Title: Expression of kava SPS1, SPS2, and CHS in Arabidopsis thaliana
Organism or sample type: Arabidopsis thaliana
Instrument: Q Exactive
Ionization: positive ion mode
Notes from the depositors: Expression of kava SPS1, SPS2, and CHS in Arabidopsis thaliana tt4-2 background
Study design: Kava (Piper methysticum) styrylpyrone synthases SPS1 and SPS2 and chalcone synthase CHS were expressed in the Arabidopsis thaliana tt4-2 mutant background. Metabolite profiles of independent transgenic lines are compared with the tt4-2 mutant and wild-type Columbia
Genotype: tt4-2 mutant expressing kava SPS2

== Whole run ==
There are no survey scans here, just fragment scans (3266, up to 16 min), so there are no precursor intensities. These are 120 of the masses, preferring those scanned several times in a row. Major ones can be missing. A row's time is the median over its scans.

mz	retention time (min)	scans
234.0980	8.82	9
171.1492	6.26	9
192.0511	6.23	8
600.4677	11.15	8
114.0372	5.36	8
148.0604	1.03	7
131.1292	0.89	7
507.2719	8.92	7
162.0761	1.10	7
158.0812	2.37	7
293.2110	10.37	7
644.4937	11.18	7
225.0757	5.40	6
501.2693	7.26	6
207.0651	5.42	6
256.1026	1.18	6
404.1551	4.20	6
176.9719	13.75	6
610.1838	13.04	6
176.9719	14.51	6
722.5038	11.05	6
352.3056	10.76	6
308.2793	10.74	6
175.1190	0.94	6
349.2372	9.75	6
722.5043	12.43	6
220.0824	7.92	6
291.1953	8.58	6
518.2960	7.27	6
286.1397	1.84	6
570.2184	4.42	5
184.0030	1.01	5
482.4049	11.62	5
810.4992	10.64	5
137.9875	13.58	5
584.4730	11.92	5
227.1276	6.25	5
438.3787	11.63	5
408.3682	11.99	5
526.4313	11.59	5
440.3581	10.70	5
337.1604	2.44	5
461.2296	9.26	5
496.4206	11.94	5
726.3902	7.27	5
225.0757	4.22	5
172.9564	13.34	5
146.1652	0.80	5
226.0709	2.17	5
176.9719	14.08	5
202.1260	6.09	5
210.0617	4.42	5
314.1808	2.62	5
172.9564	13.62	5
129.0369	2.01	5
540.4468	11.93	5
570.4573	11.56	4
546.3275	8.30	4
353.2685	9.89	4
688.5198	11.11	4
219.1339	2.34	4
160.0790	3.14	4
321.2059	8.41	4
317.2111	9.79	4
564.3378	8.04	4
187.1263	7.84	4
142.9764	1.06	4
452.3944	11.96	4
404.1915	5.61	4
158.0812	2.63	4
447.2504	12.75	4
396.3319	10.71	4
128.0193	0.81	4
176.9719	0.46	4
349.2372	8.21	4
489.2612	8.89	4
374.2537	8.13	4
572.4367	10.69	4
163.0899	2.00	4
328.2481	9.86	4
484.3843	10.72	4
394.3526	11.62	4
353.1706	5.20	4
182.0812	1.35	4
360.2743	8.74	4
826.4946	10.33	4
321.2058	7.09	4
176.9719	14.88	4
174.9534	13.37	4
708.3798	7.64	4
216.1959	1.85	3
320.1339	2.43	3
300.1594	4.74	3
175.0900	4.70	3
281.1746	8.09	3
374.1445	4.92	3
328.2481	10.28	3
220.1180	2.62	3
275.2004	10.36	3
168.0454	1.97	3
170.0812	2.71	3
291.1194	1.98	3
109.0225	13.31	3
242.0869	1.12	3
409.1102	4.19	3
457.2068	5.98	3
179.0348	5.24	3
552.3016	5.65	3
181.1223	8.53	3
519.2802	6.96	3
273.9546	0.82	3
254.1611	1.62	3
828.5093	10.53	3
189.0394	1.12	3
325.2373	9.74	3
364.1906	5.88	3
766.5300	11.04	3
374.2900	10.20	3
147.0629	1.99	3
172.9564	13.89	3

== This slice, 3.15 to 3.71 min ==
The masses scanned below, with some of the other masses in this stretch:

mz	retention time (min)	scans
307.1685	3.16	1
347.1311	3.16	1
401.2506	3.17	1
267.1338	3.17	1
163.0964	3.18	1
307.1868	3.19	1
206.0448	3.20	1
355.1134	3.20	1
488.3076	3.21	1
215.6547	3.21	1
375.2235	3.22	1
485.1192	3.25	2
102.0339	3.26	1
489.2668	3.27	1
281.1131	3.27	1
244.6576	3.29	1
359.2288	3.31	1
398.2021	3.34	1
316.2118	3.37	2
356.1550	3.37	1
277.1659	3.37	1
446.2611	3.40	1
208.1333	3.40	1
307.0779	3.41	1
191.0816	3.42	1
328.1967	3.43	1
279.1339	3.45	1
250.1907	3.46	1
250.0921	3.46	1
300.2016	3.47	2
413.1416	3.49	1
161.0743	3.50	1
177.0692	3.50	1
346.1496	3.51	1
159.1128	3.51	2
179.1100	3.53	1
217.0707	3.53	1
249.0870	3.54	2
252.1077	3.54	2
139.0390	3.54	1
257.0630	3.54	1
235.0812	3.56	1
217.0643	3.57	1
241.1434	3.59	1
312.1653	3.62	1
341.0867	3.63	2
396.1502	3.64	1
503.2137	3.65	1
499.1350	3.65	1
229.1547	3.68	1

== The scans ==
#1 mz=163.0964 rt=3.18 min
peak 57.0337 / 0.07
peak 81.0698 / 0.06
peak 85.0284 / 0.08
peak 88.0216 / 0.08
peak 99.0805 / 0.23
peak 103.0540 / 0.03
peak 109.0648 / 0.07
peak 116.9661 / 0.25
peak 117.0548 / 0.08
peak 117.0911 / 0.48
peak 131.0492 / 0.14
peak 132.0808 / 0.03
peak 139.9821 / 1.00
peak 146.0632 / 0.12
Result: Losses from the precursor: CH2O2 to 117.0911, CH2O2 + H2O to 99.0805. Assigned ions: 117.0911 C6H13O2+, 117.0548 C5H9O3+, 99.0805 C6H11O+. Likely formula C7H14O4 ([M+H]+, ion C7H15O4+). Much of the strong signal is not assigned to this ion.

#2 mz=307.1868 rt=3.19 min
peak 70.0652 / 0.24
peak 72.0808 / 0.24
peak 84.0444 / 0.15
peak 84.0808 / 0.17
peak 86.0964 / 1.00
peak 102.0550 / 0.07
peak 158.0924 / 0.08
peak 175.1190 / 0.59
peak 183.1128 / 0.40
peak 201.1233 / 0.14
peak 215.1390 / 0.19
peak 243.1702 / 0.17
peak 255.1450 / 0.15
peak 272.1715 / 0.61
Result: Losses from the precursor: CH2O2 + H2O to 243.1702. Small ions: 86.0964 C5H12N+, 84.0808 C5H10N+, 84.0444 C4H6NO+, 72.0808 C4H10N+, 70.0652 C4H8N+. Often a marker: 86.0964 (leucine or isoleucine immonium), 84.0808 (lysine or pipecolate immonium), 70.0652 (proline immonium); isomers are possible. No formula scored well. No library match.

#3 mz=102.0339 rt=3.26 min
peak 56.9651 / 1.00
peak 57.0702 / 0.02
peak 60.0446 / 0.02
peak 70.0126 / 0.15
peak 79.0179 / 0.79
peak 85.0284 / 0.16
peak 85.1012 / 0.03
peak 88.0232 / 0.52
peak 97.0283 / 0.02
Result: No formula scored well. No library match.

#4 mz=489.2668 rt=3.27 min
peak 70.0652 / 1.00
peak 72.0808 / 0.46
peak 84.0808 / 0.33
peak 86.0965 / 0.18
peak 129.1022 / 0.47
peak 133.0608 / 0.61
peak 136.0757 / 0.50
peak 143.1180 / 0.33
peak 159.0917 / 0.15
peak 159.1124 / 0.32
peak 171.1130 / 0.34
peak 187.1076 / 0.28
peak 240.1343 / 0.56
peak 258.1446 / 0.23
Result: Likely formula C20H36N6O8 ([M+H]+, ion C20H37N6O8+). This scan alone may not settle the call. Estimated probability 0.93.

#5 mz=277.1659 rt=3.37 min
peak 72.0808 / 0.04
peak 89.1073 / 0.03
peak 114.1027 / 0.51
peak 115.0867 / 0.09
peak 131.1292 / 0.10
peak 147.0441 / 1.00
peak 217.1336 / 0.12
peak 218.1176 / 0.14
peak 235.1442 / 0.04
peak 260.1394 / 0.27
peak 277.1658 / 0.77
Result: Peaks explained: 260.1394 C14H18N3O2+, 147.0441 C9H7O2+, 114.1027 C5H12N3+. Formula C14H20N4O2, ion [M+H]+. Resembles Coumaroyl agmatine (NC(N)=NCCCCNC(=O)C=Cc1ccc(O)cc1) but not peak for peak; possibly an isomer.

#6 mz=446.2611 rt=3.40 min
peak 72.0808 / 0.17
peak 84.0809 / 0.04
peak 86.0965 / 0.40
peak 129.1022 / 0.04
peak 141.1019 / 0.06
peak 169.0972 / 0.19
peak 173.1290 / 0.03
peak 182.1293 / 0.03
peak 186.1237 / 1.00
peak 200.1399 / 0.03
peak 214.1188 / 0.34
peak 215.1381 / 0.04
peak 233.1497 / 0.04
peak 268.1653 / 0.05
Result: Assigned ions: 214.1188 C9H16N3O3+, 186.1237 C8H16N3O2+, 86.0965 C5H12N+. Likely formula C19H35N5O7 ([M+H]+, ion C19H36N5O7+). Estimated probability 0.97.
Possible structures for C19H35N5O7 [M+H]+ (probability): CC(C)CC(NC(=O)C(NC(=O)C(N)CC(N)=O)C(C)C)C(=O)NC(C(=O)O)C(C)O (in silico) 0.09; CCC(C)C(NC(=O)C(NC(=O)C(N)CC(N)=O)C(C)C)C(=O)NC(C(=O)O)C(C)O (in silico) 0.05; not listed 0.86

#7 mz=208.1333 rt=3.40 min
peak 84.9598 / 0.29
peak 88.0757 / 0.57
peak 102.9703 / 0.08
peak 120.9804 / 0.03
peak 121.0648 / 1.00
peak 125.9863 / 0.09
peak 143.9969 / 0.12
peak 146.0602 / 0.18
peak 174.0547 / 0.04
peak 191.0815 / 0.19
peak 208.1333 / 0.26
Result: Peaks explained: 146.0602 C9H8NO+, 121.0648 C8H9O+, 88.0757 C4H10NO+. Composition C12H18NO2+; not identified further. Estimated probability 1.00.

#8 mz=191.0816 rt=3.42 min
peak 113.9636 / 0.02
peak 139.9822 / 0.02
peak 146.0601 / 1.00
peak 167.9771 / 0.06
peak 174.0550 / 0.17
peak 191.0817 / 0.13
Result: Assigned ions: 174.0550 C10H8NO2+, 146.0601 C9H8NO+. Composition C10H11N2O2+; not identified further. Estimated probability 1.00.

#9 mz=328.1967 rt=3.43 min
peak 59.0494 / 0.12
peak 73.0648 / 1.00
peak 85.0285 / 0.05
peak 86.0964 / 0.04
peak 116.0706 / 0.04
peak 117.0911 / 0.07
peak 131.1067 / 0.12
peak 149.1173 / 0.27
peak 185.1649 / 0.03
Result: Fragment formulas: 149.1173 C7H17O3+, 131.1067 C7H15O2+, 117.0911 C6H13O2+, 85.0285 C4H5O2+, 73.0648 C4H9O+, 59.0494 C3H7O+. Likely formula C13H26O8 ([M+NH4]+, ion C13H30NO8+). Estimated probability 0.97.

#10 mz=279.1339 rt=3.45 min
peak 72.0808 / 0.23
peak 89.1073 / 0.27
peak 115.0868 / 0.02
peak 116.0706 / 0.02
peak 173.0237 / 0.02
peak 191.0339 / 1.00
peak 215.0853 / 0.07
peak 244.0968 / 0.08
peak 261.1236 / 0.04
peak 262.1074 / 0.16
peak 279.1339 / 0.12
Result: Assigned product ions: 191.0339 C10H7O4+, 89.1073 C4H13N2+, 72.0808 C4H10N+. Likely formula C14H18N2O4 ([M+H]+, ion C14H19N2O4+). Estimated probability 0.99. Class: Cinnamic acids and derivatives.
Possible structures for C14H18N2O4 [M+H]+ (probability): NCCCCNC(=O)C=Cc1ccc(O)c(C(=O)O)c1 (in silico) 0.12; not listed 0.88

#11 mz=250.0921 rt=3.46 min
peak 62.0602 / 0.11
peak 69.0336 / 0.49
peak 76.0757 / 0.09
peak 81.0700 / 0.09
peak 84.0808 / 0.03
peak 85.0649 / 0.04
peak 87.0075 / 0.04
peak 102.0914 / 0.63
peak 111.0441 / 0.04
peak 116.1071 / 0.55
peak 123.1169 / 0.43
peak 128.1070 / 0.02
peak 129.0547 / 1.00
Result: Assigned product ions: 129.0547 C6H9O3+, 87.0075 C3H3O3+, 85.0649 C5H9O+, 81.0700 C6H9+, 69.0336 C4H5O+. Composition C9H16NO7+; not identified further. Estimated probability 0.94.

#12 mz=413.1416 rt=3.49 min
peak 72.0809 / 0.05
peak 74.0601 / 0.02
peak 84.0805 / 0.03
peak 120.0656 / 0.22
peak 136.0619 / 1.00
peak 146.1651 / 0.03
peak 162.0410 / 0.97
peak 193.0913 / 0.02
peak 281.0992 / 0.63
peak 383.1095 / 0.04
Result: Fragments: 281.0992 C10H13N6O4+, 162.0410 C6H4N5O+, 136.0619 C5H6N5+. C15H20N6O8, seen as [M+H]+. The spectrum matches N6-Threonylcarbamoyladenosine, CC(O)C(NC(=O)Nc1ncnc2c1ncn2C1OC(CO)C(O)C1O)C(=O)O (MSI level 2).

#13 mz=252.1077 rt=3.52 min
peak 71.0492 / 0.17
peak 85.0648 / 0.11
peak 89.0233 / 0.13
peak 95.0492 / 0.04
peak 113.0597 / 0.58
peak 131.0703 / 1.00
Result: Composition C9H18NO7+; not identified further. Estimated probability 1.00.

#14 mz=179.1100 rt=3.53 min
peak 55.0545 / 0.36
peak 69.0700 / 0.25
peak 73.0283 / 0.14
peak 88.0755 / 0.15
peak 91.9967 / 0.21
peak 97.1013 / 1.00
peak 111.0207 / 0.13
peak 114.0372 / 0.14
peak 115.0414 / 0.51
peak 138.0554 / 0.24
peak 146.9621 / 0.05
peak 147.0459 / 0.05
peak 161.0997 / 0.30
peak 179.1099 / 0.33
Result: Losses from the precursor: H2O to 161.0997. Best ion formula, uncertain: C8H19O2S+. The call may need more than this one scan. Estimated probability 0.82.
Possible structures for C8H18O2S [M+H]+ (probability): C[S+]([O-])CCCCCCCO (in silico) 0.14; not listed 0.86

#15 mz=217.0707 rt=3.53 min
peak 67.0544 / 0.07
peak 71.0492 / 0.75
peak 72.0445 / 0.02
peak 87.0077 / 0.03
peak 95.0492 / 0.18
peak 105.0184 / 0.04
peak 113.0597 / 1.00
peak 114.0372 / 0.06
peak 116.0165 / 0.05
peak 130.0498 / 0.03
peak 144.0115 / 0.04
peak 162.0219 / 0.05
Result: Peaks explained: 113.0597 C6H9O2+, 95.0492 C6H7O+, 71.0492 C4H7O+, 67.0544 C5H7+. Likely formula C9H12O6 ([M+H]+, ion C9H13O6+). Estimated probability 0.83. Class: Carboxylic acids and derivatives.

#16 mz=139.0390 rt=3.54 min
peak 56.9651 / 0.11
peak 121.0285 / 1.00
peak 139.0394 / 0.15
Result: Likely formula C7H6O3 ([M+H]+, ion C7H7O3+). Estimated probability 0.96.
Possible structures for C7H6O3 [M+H]+ (probability): Salicylic acid, O=C(O)c1ccccc1O 0.36; 3-(furan-2-yl)prop-2-enoic acid, O=C(O)C=Cc1ccco1 0.04; not listed 0.60

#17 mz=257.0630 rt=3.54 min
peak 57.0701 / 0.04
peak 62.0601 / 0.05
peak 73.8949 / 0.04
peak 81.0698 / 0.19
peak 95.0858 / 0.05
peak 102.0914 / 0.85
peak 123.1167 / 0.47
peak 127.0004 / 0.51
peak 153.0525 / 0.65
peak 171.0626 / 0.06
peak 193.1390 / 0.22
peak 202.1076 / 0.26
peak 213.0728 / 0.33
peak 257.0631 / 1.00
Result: Losses from the precursor: CO2 to 213.0728. Likely formula C9H14O7 ([M+Na]+, ion C9H14NaO7+).

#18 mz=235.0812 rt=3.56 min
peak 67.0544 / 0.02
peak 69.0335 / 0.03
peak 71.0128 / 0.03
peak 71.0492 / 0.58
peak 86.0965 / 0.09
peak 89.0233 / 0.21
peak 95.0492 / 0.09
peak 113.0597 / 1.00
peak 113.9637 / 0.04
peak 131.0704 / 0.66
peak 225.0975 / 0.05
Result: Elutes with scan 17, and the two masses fit one molecule, C9H14O7, as [M+Na]+ there and [M+H]+ here. The ion is then C9H15O7+.

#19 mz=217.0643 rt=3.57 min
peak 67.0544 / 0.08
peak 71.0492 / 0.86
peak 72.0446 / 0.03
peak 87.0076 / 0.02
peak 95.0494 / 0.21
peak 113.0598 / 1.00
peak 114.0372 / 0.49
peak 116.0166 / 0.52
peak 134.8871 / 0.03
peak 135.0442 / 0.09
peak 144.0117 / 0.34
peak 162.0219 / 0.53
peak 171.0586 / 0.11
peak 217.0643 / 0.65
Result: Assigned ions: 162.0219 C5H8NO3S+, 144.0117 C5H6NO2S+, 116.0166 C4H6NOS+, 114.0372 C5H8NS+, 113.0598 C6H9O2+, 71.0492 C4H7O+. Best ion formula, uncertain: C8H13N2O3S+. Estimated probability 0.77.

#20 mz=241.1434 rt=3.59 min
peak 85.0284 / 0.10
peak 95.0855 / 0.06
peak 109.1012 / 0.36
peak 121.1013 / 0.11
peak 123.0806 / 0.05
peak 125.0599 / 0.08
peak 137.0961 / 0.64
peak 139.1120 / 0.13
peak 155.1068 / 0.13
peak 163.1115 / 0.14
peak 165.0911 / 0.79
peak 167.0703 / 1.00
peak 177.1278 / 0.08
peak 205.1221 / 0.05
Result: Fragment formulas: 167.0703 C9H11O3+, 165.0911 C10H13O2+. Likely formula C13H20O4 ([M+H]+, ion C13H21O4+). Estimated probability 0.92.

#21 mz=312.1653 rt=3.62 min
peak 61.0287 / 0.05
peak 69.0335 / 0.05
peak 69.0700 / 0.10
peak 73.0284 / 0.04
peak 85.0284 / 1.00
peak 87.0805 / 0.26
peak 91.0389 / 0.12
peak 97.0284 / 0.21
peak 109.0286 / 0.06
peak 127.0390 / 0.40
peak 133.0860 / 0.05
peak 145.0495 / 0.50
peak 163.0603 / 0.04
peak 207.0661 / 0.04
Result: Fragment formulas: 145.0495 C6H9O4+, 127.0390 C6H7O3+, 85.0284 C4H5O2+. Likely formula C12H22O8 ([M+NH4]+, ion C12H26NO8+). Estimated probability 0.99.

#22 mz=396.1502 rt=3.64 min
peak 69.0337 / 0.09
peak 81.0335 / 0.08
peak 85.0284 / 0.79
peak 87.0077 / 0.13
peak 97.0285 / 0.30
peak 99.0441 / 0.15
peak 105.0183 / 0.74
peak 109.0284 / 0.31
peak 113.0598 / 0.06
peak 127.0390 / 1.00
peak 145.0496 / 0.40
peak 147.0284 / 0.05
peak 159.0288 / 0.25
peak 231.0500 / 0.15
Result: Fragment formulas: 127.0390 C6H7O3+, 85.0284 C4H5O2+. Likely formula C15H22O11 ([M+NH4]+, ion C15H26NO11+). Estimated probability 0.99.

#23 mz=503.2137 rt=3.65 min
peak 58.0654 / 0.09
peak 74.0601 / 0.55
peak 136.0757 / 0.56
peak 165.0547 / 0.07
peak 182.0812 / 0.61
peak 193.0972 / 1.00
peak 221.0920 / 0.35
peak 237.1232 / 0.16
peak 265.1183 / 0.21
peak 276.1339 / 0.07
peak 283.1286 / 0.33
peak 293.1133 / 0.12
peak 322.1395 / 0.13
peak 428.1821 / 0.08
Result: Assigned ions: 283.1286 C13H19N2O5+, 221.0920 C11H13N2O3+, 193.0972 C10H13N2O2+, 182.0812 C9H12NO3+, 136.0757 C8H10NO+, 74.0601 C3H8NO+. Likely formula C24H30N4O8 ([M+H]+, ion C24H31N4O8+). Estimated probability 1.00.
Possible structures for C24H30N4O8 [M+H]+ (probability): CC(O)C(NC(=O)C(Cc1ccc(O)cc1)NC(=O)CN)C(=O)NC(Cc1ccc(O)cc1)C(=O)O (in silico) 0.22; not listed 0.78

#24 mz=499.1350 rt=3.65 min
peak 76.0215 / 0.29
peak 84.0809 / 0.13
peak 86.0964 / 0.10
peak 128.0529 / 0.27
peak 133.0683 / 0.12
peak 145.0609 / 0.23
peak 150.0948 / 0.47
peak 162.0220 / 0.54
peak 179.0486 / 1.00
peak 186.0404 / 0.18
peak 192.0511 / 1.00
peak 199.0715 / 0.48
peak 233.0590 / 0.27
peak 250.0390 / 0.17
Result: Assigned ions: 199.0715 C8H11N2O4+, 162.0220 C5H8NO3S+. Likely formula C17H30N4O7S3 ([M+H]+, ion C17H31N4O7S3+). Estimated probability 0.98.

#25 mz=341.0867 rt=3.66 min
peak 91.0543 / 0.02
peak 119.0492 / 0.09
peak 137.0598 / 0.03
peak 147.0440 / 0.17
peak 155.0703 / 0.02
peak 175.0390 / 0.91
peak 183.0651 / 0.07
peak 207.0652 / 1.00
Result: Peaks explained: 207.0652 C11H11O4+, 175.0390 C10H7O3+. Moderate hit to Sinapoyl malate, COc1cc(C=CC(=O)OC(CC(=O)O)C(=O)O)cc(OC)c1O; C15H16O9 as [M+H]+. The formula is firmer than the structure.

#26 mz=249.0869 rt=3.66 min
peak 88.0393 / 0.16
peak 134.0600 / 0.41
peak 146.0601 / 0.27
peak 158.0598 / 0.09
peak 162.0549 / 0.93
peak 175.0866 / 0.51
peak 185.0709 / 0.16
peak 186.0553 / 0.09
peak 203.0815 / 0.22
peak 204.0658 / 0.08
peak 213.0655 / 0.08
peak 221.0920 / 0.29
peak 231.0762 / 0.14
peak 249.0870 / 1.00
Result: Fragment formulas: 175.0866 C10H11N2O+, 162.0549 C9H8NO2+. Likely formula C12H12N2O4 ([M+H]+, ion C12H13N2O4+). Estimated probability 0.71.
Possible structures for C12H12N2O4 [M+H]+ (probability): 2-formamido-3-(5-hydroxy-1H-indol-3-yl)propanoic acid, O=CNC(Cc1c[nH]c2ccc(O)cc12)C(=O)O 0.43; not listed 0.57

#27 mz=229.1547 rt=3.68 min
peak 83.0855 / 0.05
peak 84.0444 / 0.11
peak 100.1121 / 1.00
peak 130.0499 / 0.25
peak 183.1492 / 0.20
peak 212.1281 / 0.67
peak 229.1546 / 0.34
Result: Fragments: 212.1281 C11H18NO3+, 183.1492 C10H19N2O+, 130.0499 C5H8NO3+, 100.1121 C6H14N+, 84.0444 C4H6NO+, 83.0855 C6H11+. Likely formula C11H20N2O3 ([M+H]+, ion C11H21N2O3+). Estimated probability 0.99.
Possible structures for C11H20N2O3 [M+H]+ (probability): 2-amino-5-(cyclohexylamino)-5-oxopentanoic acid, NC(CCC(=O)NC1CCCCC1)C(=O)O 0.49; not listed 0.51

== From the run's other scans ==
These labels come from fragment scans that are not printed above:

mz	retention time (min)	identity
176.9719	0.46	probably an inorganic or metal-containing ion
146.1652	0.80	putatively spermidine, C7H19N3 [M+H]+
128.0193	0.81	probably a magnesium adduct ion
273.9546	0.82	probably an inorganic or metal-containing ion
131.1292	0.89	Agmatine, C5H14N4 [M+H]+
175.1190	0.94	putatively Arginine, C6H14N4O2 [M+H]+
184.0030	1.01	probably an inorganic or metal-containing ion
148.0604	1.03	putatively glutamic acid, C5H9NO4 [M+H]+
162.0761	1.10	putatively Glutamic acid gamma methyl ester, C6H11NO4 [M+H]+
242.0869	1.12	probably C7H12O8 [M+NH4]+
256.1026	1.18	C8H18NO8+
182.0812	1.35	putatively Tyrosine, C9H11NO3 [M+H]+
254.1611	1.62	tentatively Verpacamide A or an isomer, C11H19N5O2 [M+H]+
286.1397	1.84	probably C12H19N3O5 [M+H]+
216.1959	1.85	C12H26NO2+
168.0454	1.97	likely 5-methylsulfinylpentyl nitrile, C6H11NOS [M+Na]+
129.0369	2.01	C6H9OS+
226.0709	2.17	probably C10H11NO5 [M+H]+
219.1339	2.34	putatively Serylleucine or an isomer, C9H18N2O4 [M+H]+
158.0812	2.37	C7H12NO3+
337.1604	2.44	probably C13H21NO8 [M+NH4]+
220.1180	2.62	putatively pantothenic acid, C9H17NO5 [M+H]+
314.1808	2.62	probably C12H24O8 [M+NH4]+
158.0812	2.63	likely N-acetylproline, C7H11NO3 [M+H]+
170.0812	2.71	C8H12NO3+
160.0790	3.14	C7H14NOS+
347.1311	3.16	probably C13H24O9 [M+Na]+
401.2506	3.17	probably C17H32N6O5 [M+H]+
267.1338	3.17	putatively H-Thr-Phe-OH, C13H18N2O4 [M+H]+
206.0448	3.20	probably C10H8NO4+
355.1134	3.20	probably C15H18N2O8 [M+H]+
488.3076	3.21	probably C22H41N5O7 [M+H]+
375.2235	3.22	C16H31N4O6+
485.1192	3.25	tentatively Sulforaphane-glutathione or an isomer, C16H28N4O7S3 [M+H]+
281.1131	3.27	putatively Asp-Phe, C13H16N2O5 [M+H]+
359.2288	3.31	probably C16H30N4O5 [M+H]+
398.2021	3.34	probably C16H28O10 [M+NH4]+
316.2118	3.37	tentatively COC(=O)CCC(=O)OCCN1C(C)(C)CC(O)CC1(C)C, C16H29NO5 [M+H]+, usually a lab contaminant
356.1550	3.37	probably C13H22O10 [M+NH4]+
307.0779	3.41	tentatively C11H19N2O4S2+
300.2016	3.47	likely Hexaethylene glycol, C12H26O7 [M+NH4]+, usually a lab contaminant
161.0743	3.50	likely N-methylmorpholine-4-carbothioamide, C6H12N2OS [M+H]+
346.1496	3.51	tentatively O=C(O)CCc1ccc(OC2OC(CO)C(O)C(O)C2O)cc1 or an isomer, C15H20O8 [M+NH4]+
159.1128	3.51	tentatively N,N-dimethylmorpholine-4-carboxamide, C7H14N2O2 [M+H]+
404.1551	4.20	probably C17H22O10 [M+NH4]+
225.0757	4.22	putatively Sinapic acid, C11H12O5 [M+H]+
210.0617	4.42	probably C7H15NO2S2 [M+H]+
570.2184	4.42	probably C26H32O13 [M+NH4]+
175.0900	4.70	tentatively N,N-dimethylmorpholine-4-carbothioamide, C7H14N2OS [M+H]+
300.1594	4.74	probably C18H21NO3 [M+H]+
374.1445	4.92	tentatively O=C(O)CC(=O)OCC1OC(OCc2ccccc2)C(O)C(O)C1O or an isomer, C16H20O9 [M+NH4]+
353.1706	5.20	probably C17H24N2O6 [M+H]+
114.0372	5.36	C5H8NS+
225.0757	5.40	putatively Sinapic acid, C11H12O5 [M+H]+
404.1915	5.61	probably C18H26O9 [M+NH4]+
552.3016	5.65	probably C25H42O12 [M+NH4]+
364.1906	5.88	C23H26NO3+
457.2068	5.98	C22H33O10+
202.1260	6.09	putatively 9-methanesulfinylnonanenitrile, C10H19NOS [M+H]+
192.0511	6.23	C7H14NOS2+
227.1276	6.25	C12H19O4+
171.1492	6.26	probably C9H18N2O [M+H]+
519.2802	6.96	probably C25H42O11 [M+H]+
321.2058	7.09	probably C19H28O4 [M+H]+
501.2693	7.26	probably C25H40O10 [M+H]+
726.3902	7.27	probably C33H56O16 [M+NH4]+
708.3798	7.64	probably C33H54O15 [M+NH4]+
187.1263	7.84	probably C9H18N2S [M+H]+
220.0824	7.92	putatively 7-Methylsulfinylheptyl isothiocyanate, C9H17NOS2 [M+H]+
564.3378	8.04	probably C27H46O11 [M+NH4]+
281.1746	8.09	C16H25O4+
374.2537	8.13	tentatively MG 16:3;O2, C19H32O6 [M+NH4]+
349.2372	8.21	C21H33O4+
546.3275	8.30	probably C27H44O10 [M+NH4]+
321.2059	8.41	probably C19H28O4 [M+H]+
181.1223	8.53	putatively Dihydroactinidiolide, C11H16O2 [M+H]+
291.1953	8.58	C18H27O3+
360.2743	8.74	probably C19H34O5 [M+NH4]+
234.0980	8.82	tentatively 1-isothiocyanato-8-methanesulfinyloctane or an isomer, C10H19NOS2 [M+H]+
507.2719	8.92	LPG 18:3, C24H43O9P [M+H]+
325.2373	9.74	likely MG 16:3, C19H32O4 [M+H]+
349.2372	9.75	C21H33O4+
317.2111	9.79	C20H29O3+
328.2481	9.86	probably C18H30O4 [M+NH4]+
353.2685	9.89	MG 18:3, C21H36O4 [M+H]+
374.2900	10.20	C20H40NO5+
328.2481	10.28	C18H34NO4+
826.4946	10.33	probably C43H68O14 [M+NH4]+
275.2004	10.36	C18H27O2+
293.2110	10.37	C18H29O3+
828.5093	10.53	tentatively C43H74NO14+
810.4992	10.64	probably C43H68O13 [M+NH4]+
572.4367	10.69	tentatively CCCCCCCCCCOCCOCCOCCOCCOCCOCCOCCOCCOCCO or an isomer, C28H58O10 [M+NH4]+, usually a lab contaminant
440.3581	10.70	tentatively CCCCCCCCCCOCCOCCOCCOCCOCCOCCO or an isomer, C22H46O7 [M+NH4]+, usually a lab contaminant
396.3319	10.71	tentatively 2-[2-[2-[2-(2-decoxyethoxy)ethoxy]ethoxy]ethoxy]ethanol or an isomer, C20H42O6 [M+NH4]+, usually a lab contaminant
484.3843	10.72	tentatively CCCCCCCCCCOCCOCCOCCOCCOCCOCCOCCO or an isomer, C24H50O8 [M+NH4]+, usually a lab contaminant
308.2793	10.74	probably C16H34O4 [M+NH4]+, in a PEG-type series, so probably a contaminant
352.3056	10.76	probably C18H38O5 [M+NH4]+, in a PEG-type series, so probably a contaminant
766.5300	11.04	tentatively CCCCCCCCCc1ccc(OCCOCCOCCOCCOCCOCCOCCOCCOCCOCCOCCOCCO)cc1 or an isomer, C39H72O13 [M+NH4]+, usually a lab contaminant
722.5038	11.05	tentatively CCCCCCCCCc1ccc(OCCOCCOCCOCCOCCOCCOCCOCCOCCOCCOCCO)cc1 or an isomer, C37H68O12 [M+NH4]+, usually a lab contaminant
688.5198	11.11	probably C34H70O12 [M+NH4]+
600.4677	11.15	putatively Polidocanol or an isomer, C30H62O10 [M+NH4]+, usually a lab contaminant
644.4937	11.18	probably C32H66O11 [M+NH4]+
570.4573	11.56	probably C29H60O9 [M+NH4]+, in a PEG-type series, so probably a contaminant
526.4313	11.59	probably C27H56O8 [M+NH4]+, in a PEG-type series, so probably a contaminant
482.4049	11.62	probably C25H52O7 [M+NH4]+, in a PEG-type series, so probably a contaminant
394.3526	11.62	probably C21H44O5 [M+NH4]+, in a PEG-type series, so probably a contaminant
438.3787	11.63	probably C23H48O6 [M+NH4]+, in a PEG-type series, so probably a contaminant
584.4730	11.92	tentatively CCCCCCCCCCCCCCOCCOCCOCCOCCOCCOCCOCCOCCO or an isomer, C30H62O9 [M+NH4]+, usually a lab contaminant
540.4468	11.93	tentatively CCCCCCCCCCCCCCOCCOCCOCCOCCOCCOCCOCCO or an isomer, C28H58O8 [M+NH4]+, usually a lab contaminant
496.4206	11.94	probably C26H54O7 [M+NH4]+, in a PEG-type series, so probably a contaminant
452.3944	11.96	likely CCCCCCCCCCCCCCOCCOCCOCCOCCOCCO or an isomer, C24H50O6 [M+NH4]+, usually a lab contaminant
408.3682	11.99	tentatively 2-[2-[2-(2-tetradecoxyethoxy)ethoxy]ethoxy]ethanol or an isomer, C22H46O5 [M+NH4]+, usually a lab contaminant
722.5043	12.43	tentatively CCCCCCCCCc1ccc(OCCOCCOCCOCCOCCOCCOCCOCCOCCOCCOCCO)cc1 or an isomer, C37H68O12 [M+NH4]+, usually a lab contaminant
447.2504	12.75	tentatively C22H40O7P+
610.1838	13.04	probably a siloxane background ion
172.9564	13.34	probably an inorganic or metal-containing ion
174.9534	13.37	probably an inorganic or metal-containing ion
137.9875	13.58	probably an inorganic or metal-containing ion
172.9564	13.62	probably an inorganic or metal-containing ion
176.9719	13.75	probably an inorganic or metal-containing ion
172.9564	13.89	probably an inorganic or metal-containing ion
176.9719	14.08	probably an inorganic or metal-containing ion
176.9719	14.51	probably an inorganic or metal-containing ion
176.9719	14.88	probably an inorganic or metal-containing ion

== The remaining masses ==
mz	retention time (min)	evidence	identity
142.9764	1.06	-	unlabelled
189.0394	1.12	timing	probably [M+H-2H2O]+ of the molecule that gives 242.0869 (C7H12O8)
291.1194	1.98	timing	probably [2M+H]+ of the molecule that gives 168.0454 (likely 5-methylsulfinylpentyl nitrile)
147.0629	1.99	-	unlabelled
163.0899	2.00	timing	probably [M+NH4]+ of the molecule that gives 168.0454 (likely 5-methylsulfinylpentyl nitrile)
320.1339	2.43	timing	probably [M+H]+ of the molecule that gives 337.1604 (C13H21NO8)
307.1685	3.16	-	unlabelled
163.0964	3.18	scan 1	probably C7H14O4 [M+H]+ (the spectrum may be mixed)
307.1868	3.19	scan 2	unlabelled
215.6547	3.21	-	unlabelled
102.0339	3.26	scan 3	unlabelled
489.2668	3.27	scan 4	probably C20H36N6O8 [M+H]+
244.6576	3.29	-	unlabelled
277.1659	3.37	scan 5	tentatively Coumaroyl agmatine or an isomer, C14H20N4O2 [M+H]+
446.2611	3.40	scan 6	probably C19H35N5O7 [M+H]+
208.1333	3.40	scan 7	C12H18NO2+
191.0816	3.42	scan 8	C10H11N2O2+
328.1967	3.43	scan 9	probably C13H26O8 [M+NH4]+
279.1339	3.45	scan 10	probably C14H18N2O4 [M+H]+
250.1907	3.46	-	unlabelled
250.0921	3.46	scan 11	C9H16NO7+
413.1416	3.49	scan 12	putatively N6-Threonylcarbamoyladenosine, C15H20N6O8 [M+H]+
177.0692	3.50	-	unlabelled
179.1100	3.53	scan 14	tentatively C8H19O2S+
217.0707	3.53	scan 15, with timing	probably [M+H-H2O]+ of the molecule that gives 235.0812 (C9H14O7)
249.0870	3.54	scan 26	probably C12H12N2O4 [M+H]+
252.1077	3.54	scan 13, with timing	probably [M+NH4]+ of the molecule that gives 235.0812 (C9H14O7)
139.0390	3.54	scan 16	probably C7H6O3 [M+H]+
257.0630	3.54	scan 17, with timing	probably [M+Na]+ of the molecule that gives 235.0812 (C9H14O7)
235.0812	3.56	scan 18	probably C9H14O7 [M+H]+
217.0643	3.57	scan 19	tentatively C8H13N2O3S+
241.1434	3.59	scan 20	probably C13H20O4 [M+H]+
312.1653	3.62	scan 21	probably C12H22O8 [M+NH4]+
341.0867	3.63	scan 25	tentatively Sinapoyl malate or an isomer, C15H16O9 [M+H]+
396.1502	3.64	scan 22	probably C15H22O11 [M+NH4]+
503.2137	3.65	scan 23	probably C24H30N4O8 [M+H]+
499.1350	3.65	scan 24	probably C17H30N4O7S3 [M+H]+
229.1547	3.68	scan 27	probably C11H20N2O3 [M+H]+
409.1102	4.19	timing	probably [M+Na]+ of the molecule that gives 404.1551 (C17H22O10)
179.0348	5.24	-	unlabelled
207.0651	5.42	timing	probably [M+H-H2O]+ of the molecule that gives 225.0757 (putatively Sinapic acid)
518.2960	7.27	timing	probably [M+NH4]+ of the molecule that gives 501.2693 (C25H40O10)
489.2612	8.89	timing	probably [M+H-H2O]+ of the molecule that gives 507.2719 (LPG 18:3)
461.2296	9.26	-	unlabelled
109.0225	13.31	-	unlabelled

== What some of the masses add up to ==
- At 1.12 min, 2 masses probably come from one molecule, C7H12O8: 242.0869 [M+NH4]+ and 189.0394 [M+H-2H2O]+.
- At 1.97 min, 3 masses probably come from one molecule, likely 5-methylsulfinylpentyl nitrile (C6H11NOS): 168.0454 [M+Na]+, 163.0899 [M+NH4]+ and 291.1194 [2M+H]+.
- At 2.44 min, 2 masses probably come from one molecule, C13H21NO8: 337.1604 [M+NH4]+ and 320.1339 [M+H]+.
- At 3.56 min, 4 masses probably come from one molecule, C9H14O7: 235.0812 [M+H]+, 257.0630 [M+Na]+, 252.1077 [M+NH4]+ and 217.0707 [M+H-H2O]+.
- At 4.20 min, 2 masses probably come from one molecule, C17H22O10: 404.1551 [M+NH4]+ and 409.1102 [M+Na]+.
- At 5.40 min, 2 masses probably come from one molecule, putatively Sinapic acid (C11H12O5): 225.0757 [M+H]+ and 207.0651 [M+H-H2O]+.
- At 7.26 min, 2 masses probably come from one molecule, C25H40O10: 501.2693 [M+H]+ and 518.2960 [M+NH4]+.
- At 8.92 min, 2 masses probably come from one molecule, LPG 18:3 (C24H43O9P): 507.2719 [M+H]+ and 489.2612 [M+H-H2O]+.